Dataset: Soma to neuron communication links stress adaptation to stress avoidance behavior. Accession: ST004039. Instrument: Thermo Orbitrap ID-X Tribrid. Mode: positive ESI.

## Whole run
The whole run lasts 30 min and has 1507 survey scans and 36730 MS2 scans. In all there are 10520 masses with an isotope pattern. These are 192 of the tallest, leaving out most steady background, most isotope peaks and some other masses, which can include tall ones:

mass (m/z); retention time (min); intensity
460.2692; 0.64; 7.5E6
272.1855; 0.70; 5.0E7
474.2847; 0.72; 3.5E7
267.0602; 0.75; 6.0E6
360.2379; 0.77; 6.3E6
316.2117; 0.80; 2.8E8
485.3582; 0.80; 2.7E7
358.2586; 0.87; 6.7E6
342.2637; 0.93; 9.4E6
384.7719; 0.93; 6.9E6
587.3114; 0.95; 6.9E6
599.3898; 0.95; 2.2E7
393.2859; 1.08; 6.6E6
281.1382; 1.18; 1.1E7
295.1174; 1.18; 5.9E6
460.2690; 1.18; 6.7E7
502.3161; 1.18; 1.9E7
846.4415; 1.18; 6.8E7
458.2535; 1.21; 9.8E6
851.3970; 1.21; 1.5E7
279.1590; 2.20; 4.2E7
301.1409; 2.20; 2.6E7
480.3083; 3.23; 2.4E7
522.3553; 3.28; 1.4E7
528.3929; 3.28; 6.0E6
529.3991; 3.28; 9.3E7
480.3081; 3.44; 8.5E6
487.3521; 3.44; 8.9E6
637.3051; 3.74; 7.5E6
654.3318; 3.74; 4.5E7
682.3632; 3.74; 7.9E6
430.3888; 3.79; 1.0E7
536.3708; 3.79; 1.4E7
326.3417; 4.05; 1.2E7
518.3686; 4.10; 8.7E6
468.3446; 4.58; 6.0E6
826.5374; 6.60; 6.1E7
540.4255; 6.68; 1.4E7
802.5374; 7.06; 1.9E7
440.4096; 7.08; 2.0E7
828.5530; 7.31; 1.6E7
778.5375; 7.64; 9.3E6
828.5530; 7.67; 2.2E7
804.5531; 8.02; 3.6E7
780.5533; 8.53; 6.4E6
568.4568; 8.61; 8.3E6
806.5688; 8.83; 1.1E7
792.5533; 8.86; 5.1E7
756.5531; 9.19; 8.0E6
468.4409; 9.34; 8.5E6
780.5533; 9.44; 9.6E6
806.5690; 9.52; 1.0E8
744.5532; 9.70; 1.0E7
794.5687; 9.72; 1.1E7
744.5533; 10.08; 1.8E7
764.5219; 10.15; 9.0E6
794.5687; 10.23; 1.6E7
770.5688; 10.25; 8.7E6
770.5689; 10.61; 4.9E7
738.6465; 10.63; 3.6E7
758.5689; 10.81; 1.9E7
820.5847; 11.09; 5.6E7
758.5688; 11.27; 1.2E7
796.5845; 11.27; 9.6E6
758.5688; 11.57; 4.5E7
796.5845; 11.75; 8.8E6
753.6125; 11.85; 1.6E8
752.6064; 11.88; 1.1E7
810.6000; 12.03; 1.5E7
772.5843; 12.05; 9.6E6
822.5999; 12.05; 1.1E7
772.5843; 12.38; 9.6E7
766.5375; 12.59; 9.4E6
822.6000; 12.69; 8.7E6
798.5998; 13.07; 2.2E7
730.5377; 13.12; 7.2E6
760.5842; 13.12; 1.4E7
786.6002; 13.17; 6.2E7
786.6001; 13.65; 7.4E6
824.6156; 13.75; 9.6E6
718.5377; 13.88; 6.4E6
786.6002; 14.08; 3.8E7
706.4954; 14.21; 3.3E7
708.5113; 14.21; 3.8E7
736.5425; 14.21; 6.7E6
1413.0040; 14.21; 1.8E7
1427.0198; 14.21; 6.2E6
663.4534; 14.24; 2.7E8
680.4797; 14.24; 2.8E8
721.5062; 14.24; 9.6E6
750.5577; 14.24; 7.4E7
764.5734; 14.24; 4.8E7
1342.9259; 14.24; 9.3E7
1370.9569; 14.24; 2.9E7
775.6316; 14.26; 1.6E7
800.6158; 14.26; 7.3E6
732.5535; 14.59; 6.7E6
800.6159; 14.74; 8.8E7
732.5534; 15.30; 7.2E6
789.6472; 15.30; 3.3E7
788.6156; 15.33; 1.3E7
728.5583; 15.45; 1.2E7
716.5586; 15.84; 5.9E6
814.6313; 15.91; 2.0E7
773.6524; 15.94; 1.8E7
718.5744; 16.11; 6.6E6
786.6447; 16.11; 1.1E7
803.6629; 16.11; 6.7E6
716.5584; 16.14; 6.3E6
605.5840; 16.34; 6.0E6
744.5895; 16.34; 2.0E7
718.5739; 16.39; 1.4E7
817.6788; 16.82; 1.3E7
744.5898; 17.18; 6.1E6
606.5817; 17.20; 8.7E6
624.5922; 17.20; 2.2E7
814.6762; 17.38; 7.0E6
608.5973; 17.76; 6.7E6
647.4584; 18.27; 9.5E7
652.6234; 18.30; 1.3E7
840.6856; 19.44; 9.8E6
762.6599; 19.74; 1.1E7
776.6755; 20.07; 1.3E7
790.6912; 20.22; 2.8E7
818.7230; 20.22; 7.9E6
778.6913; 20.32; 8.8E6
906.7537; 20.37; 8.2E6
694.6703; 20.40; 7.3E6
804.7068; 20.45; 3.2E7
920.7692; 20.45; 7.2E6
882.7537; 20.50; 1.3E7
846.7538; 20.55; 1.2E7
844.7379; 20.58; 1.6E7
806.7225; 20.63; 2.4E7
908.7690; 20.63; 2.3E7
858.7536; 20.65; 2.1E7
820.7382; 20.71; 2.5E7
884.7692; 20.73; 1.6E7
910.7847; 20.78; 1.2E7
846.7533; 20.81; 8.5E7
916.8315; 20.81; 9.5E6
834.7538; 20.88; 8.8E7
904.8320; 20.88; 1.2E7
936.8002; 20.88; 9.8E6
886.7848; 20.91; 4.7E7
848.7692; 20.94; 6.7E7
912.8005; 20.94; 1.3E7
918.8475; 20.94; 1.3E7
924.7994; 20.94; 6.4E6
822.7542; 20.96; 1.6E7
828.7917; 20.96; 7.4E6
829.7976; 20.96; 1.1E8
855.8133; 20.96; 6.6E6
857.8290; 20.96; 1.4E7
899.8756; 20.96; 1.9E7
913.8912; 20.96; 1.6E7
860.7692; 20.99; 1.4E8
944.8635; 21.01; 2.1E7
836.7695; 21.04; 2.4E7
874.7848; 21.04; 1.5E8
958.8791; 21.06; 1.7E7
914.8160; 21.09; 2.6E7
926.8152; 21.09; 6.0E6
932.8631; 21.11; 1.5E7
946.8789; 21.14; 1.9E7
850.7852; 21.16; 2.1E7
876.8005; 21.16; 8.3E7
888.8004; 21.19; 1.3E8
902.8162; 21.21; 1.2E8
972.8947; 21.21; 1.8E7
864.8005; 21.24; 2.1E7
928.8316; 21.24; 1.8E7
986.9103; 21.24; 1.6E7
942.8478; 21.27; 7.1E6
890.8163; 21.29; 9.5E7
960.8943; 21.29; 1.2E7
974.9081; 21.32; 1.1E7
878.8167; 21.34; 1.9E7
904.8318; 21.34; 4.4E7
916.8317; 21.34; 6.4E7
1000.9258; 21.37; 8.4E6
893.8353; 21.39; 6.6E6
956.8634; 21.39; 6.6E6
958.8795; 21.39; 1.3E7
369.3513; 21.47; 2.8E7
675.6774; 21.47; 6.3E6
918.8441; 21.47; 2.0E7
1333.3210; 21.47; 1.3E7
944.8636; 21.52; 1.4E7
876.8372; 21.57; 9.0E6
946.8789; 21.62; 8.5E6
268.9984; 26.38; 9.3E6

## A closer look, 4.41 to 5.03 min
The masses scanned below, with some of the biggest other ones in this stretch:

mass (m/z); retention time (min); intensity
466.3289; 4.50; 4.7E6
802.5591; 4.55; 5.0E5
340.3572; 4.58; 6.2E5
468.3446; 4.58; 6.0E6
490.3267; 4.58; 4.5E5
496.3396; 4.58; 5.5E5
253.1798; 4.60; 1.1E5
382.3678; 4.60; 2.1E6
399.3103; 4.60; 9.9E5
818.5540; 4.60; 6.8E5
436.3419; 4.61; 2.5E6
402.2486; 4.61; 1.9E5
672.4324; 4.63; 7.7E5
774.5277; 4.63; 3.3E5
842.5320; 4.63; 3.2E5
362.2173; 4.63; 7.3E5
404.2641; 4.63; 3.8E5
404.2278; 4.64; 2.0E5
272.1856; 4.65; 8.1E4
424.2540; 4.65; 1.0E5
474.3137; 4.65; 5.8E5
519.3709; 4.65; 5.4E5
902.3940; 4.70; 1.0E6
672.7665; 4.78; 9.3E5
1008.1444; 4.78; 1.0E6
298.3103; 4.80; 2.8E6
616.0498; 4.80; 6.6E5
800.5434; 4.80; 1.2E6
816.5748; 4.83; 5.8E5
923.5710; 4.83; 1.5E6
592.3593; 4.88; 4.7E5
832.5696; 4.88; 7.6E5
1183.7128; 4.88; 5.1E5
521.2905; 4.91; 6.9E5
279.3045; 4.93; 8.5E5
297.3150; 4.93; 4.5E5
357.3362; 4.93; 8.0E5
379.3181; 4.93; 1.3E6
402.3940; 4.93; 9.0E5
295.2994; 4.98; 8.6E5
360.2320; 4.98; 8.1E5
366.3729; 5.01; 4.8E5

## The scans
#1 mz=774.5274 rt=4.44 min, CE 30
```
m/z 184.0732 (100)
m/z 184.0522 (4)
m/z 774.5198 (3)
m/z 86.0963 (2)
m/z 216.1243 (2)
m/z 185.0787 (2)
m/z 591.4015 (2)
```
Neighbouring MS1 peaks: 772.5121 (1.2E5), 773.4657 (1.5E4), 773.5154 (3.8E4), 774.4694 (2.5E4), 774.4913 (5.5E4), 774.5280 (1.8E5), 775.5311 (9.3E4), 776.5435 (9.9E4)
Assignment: Tentatively the lipid PS 35:2 (C41H76NO10P, [M+H]+).
Peak assignments: 774.5198 C41H77NO10P+ precursor; 184.0732 C5H15NO4P+

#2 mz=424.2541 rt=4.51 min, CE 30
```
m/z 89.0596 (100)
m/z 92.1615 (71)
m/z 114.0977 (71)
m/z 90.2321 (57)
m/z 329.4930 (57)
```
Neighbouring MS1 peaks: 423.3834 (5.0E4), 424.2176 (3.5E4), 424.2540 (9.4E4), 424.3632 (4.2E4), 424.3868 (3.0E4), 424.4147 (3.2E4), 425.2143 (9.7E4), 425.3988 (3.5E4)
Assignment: Best ion formula, uncertain: C19H38NO9+. This ion alone may not settle the call. Much of the strong signal is not assigned to this ion. The spectrum may be mixed.

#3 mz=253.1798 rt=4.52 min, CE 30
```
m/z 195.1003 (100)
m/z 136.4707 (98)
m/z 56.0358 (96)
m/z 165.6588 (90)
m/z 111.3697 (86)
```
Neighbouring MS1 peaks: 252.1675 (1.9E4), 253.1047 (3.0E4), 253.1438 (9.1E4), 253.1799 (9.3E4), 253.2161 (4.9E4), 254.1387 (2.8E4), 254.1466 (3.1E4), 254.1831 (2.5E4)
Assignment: Best ion formula, uncertain: C15H25O3+. A better scan would help confirm this. Much of the strong signal is not assigned to this ion. The spectrum may be mixed.

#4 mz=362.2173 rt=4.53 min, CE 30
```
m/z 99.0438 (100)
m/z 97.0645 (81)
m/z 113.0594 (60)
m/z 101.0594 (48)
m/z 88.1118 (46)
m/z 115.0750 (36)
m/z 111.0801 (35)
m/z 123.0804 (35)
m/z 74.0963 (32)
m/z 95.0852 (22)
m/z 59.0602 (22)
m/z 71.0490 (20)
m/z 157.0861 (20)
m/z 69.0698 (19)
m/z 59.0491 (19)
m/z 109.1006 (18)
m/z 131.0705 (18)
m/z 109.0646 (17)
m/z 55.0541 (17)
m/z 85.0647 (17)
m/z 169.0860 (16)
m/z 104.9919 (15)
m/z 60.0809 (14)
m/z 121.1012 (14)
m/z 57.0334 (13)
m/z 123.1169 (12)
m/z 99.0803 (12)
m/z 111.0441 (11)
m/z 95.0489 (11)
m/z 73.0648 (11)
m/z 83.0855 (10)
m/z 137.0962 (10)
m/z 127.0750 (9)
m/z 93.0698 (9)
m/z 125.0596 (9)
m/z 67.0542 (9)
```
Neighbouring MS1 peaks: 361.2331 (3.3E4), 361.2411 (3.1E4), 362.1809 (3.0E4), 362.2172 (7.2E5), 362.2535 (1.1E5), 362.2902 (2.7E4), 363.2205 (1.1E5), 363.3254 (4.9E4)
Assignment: Composition C17H32NO7+; not identified further.
Peak assignments: 169.0860 C9H13O3+; 157.0861 C8H13O3+; 137.0962 C9H13O+; 131.0705 C6H11O3+; 127.0750 C7H11O2+; 125.0596 C7H9O2+; 123.1169 C9H15+; 123.0804 C8H11O+; 121.1012 C9H13+; 115.0750 C6H11O2+; 113.0594 C6H9O2+; 111.0801 C7H11O+; 111.0441 C6H7O2+; 109.1006 C8H13+; 109.0646 C7H9O+; 101.0594 C5H9O2+; 99.0803 C6H11O+; 99.0438 C5H7O2+; 97.0645 C6H9O+; 95.0852 C7H11+; 95.0489 C6H7O+; 93.0698 C7H9+; 85.0647 C5H9O+; 83.0855 C6H11+; 73.0648 C4H9O+; 71.0490 C4H7O+; 69.0698 C5H9+; 67.0542 C5H7+; 59.0491 C3H7O+; 57.0334 C3H5O+; 55.0541 C4H7+

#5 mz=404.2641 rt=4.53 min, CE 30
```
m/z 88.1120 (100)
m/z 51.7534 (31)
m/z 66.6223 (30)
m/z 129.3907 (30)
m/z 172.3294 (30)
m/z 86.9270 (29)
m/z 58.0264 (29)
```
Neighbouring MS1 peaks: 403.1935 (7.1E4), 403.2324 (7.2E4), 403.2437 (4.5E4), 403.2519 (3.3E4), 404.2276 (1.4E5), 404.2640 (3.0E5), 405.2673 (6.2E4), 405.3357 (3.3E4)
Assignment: Best ion formula, uncertain: C20H38NO7+. A better scan would help confirm this. Much of the strong signal is not assigned to this ion.

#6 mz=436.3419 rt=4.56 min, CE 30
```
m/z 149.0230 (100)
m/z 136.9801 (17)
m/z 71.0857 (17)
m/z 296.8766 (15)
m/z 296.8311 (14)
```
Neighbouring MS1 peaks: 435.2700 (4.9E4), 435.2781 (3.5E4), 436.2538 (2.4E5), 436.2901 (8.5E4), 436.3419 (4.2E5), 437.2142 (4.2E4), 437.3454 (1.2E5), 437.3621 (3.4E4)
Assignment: Composition C26H46NO4+; not identified further. Class: Benzene and substituted derivatives.
Possible structures for C26H42O4 [M+NH4]+ (probability): Dinonyl phthalate, CCCCCCCCCOC(=O)c1ccccc1C(=O)OCCCCCCCCC (9%); Octyl decyl phthalate, CCCCCCCCCCOC(=O)c1ccccc1C(=O)OCCCCCCCC (4%); 2-(6-ethylhexadecan-7-yloxycarbonyl)benzoic acid, CCCCCCCCCC(OC(=O)c1ccccc1C(=O)O)C(CC)CCCCC (4%); other (83%)
Peak assignments: 149.0230 C8H5O3+; 71.0857 C5H11+

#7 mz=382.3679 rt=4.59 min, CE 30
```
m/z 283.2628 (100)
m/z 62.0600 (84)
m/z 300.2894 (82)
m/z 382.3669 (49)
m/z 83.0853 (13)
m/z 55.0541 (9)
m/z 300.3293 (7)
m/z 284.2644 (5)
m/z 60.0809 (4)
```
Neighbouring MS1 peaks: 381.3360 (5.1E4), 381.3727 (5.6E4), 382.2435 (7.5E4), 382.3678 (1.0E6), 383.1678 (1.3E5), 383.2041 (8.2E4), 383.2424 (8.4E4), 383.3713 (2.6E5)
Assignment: Lipid: NAE 22:1 (C24H47NO2, [M+H]+).
Peak assignments: 382.3669 C24H48NO2+ precursor; 300.2894 C18H38NO2+; 283.2628 C18H35O2+; 83.0853 C6H11+; 62.0600 C2H8NO+; 55.0541 C4H7+

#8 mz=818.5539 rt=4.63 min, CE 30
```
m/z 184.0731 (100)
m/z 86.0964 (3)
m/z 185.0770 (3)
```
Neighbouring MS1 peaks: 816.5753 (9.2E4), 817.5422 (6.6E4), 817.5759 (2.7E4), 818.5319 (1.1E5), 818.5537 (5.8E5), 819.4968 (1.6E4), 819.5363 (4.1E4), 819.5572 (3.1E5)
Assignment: Best ion formula, uncertain: C43H81NO11P+. This ion alone may not settle the call.
Peak assignments: 184.0731 C5H15NO4P+

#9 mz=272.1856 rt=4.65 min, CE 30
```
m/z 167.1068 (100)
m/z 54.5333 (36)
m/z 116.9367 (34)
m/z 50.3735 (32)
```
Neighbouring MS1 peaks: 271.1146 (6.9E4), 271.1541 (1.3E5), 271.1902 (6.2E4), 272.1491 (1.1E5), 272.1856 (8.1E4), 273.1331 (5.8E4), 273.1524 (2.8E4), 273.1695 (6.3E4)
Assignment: Best ion formula, uncertain: C14H26NO4+. This ion alone may not settle the call. Much of the strong signal is not assigned to this ion. The spectrum may be mixed.

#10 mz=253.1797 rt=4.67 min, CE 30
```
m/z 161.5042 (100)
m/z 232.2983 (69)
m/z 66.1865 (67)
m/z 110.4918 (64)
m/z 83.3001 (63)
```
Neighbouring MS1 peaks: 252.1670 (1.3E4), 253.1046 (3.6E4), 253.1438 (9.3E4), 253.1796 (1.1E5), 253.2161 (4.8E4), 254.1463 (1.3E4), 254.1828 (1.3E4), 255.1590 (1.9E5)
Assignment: Composition C15H25O3+; not identified further. A better scan would help confirm this. Much of the strong signal is not assigned to this ion. The spectrum may be mixed.

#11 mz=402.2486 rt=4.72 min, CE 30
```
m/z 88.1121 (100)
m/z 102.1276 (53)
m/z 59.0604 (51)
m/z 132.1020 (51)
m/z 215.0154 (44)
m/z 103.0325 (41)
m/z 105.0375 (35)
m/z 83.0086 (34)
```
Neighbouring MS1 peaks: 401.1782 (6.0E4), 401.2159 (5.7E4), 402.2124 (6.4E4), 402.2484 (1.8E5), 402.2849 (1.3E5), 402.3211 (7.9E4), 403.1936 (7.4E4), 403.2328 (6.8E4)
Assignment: Best ion formula, uncertain: C20H36NO7+. This ion alone may not settle the call. The spectrum may be mixed.

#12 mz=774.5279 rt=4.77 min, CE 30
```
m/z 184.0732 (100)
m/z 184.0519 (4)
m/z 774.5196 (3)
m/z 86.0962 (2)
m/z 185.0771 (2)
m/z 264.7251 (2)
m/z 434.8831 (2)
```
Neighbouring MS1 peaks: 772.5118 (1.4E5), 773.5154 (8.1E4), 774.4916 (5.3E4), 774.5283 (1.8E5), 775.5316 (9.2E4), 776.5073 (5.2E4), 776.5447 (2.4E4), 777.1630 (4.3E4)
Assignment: Tentatively the lipid PS 35:2 (C41H76NO10P, [M+H]+).
Peak assignments: 774.5196 C41H77NO10P+ precursor; 184.0732 C5H15NO4P+

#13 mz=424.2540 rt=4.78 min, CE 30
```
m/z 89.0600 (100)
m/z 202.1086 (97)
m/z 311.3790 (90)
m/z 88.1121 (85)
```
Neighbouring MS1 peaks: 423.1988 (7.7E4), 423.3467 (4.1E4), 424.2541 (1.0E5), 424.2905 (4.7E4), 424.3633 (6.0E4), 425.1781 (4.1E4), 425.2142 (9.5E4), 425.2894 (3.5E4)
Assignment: Best ion formula, uncertain: C19H38NO9+. This ion alone may not settle the call. The spectrum may be mixed.

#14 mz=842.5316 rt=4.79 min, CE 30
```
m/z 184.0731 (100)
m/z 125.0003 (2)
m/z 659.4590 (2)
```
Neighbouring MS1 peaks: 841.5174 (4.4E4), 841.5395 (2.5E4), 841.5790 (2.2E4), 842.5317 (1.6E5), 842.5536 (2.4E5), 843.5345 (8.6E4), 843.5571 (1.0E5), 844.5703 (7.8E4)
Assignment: Best ion formula, uncertain: C46H78NNaO9P+. This ion alone may not settle the call. The spectrum may be mixed.

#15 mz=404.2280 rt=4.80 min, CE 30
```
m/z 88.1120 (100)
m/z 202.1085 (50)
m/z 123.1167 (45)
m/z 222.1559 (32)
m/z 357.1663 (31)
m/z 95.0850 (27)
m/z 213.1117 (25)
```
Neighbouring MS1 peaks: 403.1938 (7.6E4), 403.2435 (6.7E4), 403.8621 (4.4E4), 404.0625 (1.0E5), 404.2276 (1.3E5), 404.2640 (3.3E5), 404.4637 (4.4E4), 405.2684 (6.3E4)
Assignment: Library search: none. No confident formula. Small ions: 123.1167 C9H15+, 95.0850 C7H11+, 88.1120 C5H14N+. The spectrum may be mixed.

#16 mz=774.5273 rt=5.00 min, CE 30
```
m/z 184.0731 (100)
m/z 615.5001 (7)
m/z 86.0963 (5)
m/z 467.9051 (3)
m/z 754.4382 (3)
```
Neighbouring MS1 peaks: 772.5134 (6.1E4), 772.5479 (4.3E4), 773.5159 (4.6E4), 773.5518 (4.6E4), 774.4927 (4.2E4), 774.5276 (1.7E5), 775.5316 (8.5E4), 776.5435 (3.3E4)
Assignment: Best ion formula, uncertain: C41H77NO10P+. A better scan would help confirm this.
Peak assignments: 184.0731 C5H15NO4P+; 86.0963 C5H12N+

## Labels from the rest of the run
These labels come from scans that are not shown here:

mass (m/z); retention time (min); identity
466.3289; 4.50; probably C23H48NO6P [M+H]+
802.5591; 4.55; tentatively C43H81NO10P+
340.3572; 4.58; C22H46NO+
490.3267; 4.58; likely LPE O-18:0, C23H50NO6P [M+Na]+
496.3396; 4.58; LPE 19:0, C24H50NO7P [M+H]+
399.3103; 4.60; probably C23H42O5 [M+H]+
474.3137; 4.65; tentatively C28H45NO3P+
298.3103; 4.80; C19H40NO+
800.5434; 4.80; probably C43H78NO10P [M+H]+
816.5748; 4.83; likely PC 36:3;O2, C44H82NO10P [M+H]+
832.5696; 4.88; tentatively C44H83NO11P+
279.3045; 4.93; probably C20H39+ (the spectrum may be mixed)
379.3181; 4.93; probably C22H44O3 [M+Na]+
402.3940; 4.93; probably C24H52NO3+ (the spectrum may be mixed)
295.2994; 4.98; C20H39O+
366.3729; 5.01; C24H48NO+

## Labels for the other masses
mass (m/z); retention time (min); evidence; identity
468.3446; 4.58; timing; probably [M+H]+ of the molecule that gives 490.3267 (likely LPE O-18:0)
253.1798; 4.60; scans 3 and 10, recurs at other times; tentatively C15H25O3+ (the spectrum may be mixed) (perhaps background, or a peak's tail)
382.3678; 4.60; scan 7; NAE 22:1, C24H47NO2 [M+H]+
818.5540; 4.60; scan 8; tentatively C43H81NO11P+
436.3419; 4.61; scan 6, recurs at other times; C26H46NO4+ (perhaps background, or a peak's tail)
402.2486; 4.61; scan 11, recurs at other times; tentatively C20H36NO7+ (the spectrum may be mixed) (perhaps background, or a peak's tail)
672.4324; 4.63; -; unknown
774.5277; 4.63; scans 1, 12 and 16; tentatively PS 35:2, C41H76NO10P [M+H]+
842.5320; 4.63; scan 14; tentatively C46H78NNaO9P+ (the spectrum may be mixed)
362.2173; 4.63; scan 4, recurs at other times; C17H32NO7+ (perhaps background, or a peak's tail)
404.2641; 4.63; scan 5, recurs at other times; tentatively C20H38NO7+ (the spectrum may be mixed) (perhaps background, or a peak's tail)
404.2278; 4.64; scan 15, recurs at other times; unknown (perhaps background, or a peak's tail)
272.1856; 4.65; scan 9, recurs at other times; tentatively C14H26NO4+ (the spectrum may be mixed) (perhaps background, or a peak's tail)
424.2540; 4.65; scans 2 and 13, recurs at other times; tentatively C19H38NO9+ (the spectrum may be mixed) (perhaps background, or a peak's tail)
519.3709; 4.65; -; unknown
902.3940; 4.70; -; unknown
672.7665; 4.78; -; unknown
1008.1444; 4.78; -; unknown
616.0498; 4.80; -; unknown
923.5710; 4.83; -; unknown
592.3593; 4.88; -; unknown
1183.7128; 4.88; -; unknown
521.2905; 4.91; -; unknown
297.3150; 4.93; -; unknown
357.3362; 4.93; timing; probably [M+H]+ of the molecule that gives 379.3181 (C22H44O3)
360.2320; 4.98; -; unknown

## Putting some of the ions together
- At 4.58 min, 2 masses probably come from one molecule, likely LPE O-18:0 (C23H50NO6P): 490.3267 [M+Na]+ and 468.3446 [M+H]+.
- At 4.93 min, 2 masses probably come from one molecule, C22H44O3: 379.3181 [M+Na]+ and 357.3362 [M+H]+.